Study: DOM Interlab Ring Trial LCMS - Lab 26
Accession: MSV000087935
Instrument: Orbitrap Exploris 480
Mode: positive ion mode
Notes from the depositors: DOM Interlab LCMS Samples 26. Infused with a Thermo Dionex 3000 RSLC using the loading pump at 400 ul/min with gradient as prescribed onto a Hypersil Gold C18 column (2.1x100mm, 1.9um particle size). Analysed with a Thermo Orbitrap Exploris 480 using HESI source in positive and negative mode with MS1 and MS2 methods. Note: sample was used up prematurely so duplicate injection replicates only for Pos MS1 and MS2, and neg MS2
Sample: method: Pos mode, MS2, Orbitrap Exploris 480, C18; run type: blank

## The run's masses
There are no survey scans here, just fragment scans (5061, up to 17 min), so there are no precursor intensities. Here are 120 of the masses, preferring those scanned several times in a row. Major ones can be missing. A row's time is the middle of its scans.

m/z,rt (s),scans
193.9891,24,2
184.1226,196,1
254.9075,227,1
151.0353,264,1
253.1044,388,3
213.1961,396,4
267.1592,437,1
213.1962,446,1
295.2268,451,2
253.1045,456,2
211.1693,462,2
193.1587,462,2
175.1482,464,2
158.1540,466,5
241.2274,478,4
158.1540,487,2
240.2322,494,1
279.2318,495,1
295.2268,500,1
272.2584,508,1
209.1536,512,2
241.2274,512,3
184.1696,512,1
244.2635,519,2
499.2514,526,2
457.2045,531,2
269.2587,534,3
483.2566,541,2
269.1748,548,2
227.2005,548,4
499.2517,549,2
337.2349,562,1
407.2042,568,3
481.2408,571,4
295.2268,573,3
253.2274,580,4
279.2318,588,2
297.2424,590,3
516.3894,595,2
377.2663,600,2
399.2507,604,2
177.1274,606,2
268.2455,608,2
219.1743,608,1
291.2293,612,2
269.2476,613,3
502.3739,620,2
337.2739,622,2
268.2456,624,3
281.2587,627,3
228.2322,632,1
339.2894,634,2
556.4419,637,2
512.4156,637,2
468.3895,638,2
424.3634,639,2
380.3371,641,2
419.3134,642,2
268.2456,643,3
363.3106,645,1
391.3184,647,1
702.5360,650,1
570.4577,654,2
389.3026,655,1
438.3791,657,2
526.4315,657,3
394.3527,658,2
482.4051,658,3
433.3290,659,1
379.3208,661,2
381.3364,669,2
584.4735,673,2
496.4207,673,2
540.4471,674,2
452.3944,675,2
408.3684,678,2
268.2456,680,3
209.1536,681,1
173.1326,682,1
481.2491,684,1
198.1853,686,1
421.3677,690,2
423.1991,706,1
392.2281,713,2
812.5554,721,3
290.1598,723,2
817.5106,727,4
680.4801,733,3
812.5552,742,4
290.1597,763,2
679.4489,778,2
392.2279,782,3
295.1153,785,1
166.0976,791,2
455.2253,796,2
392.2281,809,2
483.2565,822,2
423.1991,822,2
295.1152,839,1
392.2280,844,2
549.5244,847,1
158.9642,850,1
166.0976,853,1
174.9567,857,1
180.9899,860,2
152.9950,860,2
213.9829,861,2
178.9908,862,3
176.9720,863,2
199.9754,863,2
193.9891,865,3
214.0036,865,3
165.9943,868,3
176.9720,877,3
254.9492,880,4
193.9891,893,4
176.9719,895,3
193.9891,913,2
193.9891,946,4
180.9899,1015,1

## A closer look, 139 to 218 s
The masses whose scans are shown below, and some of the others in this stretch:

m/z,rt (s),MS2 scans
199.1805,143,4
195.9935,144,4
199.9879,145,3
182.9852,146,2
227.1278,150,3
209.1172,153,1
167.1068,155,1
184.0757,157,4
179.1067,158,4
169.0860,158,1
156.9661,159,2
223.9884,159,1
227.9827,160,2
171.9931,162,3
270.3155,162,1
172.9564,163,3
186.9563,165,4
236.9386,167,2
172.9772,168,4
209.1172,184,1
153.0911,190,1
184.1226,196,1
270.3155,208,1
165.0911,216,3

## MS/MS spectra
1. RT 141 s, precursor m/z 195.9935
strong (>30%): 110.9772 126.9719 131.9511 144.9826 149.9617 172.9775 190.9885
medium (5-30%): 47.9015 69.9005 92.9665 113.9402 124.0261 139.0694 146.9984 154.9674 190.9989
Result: Likely inorganic or metal-containing ion.

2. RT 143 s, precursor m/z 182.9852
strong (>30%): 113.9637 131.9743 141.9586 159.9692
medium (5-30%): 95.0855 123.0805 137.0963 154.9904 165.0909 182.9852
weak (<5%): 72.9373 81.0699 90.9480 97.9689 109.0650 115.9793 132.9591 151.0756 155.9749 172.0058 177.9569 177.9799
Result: Likely inorganic or metal-containing ion. A better scan would help confirm this.

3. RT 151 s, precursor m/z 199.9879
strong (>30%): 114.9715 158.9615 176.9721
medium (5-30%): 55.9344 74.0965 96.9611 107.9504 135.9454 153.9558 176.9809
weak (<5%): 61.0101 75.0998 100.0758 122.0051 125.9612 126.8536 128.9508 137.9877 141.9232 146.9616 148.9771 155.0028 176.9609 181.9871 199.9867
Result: Likely inorganic or metal-containing ion.

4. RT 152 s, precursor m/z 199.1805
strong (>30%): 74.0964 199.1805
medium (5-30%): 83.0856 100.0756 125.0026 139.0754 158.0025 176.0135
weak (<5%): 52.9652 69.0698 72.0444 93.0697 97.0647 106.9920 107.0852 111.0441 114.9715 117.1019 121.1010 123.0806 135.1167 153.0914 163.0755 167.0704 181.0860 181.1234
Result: [M+H]+ of C11H22N2O; a weak lead is 3-cyclohexyl-1,1-diethylurea, CCN(CC)C(=O)NC1CCCCC1 or something close to it. Likely class: Organic carbonic acids and derivatives.
Ranked candidates for C11H22N2O [M+H]+: 3-cyclohexyl-1,1-diethylurea, CCN(CC)C(=O)NC1CCCCC1, p=47% | other, p=53%
Fragment ions: 74.0964: C4H12N+ | 83.0856: C6H11+ | 100.0756: C5H10NO+ | 117.1019: C5H13N2O+ | 199.1805: C11H23N2O+ precursor

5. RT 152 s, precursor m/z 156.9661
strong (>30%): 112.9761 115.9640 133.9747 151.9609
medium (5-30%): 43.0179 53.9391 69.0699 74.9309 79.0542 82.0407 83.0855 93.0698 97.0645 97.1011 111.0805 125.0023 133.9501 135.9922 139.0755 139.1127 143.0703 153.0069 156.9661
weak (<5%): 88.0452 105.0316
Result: Likely inorganic or metal-containing ion.

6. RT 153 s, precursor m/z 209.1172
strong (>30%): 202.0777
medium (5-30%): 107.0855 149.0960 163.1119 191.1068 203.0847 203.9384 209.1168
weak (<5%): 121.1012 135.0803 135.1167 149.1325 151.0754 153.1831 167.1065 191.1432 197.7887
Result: Ion formula C12H17O3+; adduct and structure open. Some main peaks are unassigned, so the spectrum may be mixed.

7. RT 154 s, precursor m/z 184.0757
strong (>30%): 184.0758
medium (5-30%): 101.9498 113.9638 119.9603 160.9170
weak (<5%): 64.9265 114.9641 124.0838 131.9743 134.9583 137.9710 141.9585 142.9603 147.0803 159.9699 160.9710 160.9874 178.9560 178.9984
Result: Likely inorganic or metal-containing ion.

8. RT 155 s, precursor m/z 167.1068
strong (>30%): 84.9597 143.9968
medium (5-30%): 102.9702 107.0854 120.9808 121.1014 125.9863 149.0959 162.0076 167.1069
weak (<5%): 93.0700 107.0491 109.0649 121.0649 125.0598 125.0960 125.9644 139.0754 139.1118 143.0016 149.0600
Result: Tentative composition C10H15O2+. Some main peaks are unassigned, so the spectrum may be mixed.

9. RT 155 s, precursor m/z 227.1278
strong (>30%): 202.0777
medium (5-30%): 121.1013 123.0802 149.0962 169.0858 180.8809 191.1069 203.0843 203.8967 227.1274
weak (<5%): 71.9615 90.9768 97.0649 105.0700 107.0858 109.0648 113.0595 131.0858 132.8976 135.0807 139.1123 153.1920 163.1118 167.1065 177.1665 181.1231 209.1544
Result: C12H19O4+; most likely C12H18O4 as [M+H]+. No structure assigned. Some main peaks are unassigned, so the spectrum may be mixed.

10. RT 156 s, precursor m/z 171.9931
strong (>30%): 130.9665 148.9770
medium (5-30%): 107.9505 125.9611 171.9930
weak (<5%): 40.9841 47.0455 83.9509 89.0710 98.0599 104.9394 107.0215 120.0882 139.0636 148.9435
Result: Likely inorganic or metal-containing ion.

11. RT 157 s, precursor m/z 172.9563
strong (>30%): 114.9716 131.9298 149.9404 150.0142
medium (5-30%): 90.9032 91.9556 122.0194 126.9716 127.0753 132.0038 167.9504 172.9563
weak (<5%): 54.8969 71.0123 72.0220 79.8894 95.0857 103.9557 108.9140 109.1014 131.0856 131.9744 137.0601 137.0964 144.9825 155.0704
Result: Likely inorganic or metal-containing ion.

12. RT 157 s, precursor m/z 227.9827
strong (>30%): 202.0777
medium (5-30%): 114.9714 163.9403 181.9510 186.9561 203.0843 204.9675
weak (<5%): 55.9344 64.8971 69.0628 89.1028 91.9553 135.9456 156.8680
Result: Likely inorganic or metal-containing ion.

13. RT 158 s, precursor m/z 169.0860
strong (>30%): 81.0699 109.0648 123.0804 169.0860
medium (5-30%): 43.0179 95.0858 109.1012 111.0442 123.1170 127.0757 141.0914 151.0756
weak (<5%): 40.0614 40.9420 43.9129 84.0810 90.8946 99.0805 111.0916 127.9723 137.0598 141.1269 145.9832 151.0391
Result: C9H13O3+; most likely C9H12O3 as [M+H]+. No structure assigned.
Ranked candidates for C9H12O3 [M+H]+: 3-methyl-2-(3-oxobutyl)-2H-furan-5-one, CC(=O)CCC1OC(=O)C=C1C, p=14% | 3,5-dimethyl-5-(2-oxopropyl)furan-2-one, CC(=O)CC1(C)C=C(C)C(=O)O1, p=14% | CC(=O)CCC1=C(C)COC1=O (in silico), p=5% | other, p=67%
Fragment ions: 43.0179: C2H3O+ | 81.0699: C6H9+ | 95.0858: C7H11+ | 109.0648: C7H9O+ | 111.0442: C6H7O2+ | 127.0757: C7H11O2+ | 137.0598: C8H9O2+ | 141.0914: C8H13O2+ | 151.0756: C9H11O2+ | 169.0860: C9H13O3+ precursor

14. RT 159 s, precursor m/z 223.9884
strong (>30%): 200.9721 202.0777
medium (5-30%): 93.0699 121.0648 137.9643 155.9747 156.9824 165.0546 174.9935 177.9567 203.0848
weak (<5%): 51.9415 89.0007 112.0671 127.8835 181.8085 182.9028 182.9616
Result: Likely metal adduct ion.

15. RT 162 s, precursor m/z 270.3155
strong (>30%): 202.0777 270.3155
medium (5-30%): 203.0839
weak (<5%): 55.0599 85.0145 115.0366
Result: Tentative composition C18H40N+. A better scan would help confirm this. Some main peaks are unassigned, so the spectrum may be mixed.

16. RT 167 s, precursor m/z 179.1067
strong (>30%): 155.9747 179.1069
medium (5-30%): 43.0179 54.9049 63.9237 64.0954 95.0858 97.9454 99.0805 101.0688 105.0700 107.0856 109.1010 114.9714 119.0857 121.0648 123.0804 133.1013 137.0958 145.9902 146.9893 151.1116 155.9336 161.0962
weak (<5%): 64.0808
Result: Ion formula C11H15O2+; adduct and structure open.
Fragment ions: 43.0179: C2H3O+ | 95.0858: C7H11+ | 99.0805: C6H11O+ | 105.0700: C8H9+ | 107.0856: C8H11+ | 109.1010: C8H13+ | 119.0857: C9H11+ | 121.0648: C8H9O+ | 133.1013: C10H13+ | 137.0958: C9H13O+ | 151.1116: C10H15O+ | 161.0962: C11H13O+ | 179.1069: C11H15O2+ precursor

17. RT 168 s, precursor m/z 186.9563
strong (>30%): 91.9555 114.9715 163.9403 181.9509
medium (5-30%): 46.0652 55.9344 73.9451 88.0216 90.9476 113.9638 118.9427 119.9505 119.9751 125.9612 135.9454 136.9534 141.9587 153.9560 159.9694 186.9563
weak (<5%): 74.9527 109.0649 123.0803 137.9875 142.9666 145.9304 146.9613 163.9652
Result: Likely inorganic or metal-containing ion.

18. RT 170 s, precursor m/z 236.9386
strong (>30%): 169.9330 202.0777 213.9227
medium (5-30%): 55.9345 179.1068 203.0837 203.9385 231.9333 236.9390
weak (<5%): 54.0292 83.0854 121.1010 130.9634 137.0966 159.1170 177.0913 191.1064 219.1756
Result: Likely inorganic or metal-containing ion.

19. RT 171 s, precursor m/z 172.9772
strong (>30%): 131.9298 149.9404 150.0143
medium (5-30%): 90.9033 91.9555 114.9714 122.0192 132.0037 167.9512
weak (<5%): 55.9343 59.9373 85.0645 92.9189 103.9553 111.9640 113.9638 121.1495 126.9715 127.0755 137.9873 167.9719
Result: Likely inorganic or metal-containing ion.

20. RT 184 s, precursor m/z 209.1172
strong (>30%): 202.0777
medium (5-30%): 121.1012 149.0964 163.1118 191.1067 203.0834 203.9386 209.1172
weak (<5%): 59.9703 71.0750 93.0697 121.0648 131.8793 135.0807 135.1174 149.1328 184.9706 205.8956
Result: Ion formula C12H17O3+; adduct and structure open. Some main peaks are unassigned, so the spectrum may be mixed.

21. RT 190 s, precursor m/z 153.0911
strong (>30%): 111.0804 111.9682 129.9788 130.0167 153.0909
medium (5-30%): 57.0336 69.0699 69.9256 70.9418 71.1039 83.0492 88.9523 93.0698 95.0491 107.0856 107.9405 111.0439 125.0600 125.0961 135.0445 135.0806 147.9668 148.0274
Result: Ion formula C9H13O2+; adduct and structure open.
Fragment ions: 57.0336: C3H5O+ | 69.0699: C5H9+ | 83.0492: C5H7O+ | 93.0698: C7H9+ | 95.0491: C6H7O+ | 107.0856: C8H11+ | 111.0439: C6H7O2+ | 111.0804: C7H11O+ | 125.0600: C7H9O2+ | 125.0961: C8H13O+ | 135.0806: C9H11O+ | 153.0909: C9H13O2+ precursor

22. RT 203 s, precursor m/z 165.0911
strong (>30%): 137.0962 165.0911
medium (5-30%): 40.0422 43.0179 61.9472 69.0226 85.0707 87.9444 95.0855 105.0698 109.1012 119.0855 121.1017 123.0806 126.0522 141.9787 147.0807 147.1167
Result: Ion formula C10H13O2+; adduct and structure open.
Fragment ions: 43.0179: C2H3O+ | 95.0855: C7H11+ | 105.0698: C8H9+ | 109.1012: C8H13+ | 119.0855: C9H11+ | 121.1017: C9H13+ | 137.0962: C9H13O+ | 147.0807: C10H11O+ | 165.0911: C10H13O2+ precursor

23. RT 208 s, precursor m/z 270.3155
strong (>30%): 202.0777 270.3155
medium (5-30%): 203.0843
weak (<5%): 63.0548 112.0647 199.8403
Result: Tentative composition C18H40N+. A better scan would help confirm this. Some main peaks are unassigned, so the spectrum may be mixed.

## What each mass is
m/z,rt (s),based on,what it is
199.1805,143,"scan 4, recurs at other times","tentatively 3-cyclohexyl-1,1-diethylurea or an isomer, C11H22N2O [M+H]+ (perhaps background, or a peak's tail)"
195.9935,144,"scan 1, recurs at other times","probably an inorganic or metal-containing ion (perhaps background, or a peak's tail)"
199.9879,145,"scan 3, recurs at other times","probably an inorganic or metal-containing ion (perhaps background, or a peak's tail)"
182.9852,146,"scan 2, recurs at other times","probably an inorganic or metal-containing ion (perhaps background, or a peak's tail)"
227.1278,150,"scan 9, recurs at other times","probably C12H18O4 [M+H]+ (the spectrum may be mixed) (perhaps background, or a peak's tail)"
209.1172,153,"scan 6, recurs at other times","probably C12H17O3+ (the spectrum may be mixed) (perhaps background, or a peak's tail)"
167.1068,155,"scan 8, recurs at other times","tentatively C10H15O2+ (the spectrum may be mixed) (perhaps background, or a peak's tail)"
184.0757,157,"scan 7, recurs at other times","probably an inorganic or metal-containing ion (perhaps background, or a peak's tail)"
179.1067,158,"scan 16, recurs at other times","C11H15O2+ (perhaps background, or a peak's tail)"
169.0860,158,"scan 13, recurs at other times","probably C9H12O3 [M+H]+ (perhaps background, or a peak's tail)"
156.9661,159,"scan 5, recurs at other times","probably an inorganic or metal-containing ion (perhaps background, or a peak's tail)"
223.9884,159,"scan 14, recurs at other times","probably a metal adduct ion (perhaps background, or a peak's tail)"
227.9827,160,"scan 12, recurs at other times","probably an inorganic or metal-containing ion (perhaps background, or a peak's tail)"
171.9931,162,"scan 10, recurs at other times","probably an inorganic or metal-containing ion (perhaps background, or a peak's tail)"
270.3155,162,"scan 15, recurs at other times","tentatively C18H40N+ (the spectrum may be mixed) (perhaps background, or a peak's tail)"
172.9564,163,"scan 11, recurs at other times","probably an inorganic or metal-containing ion (perhaps background, or a peak's tail)"
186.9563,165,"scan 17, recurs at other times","probably an inorganic or metal-containing ion (perhaps background, or a peak's tail)"
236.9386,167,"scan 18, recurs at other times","probably an inorganic or metal-containing ion (perhaps background, or a peak's tail)"
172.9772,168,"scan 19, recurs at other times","probably an inorganic or metal-containing ion (perhaps background, or a peak's tail)"
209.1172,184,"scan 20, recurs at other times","probably C12H17O3+ (the spectrum may be mixed) (perhaps background, or a peak's tail)"
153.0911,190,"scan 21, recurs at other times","C9H13O2+ (perhaps background, or a peak's tail)"
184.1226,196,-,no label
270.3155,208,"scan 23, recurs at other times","tentatively C18H40N+ (the spectrum may be mixed) (perhaps background, or a peak's tail)"
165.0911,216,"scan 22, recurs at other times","C10H13O2+ (perhaps background, or a peak's tail)"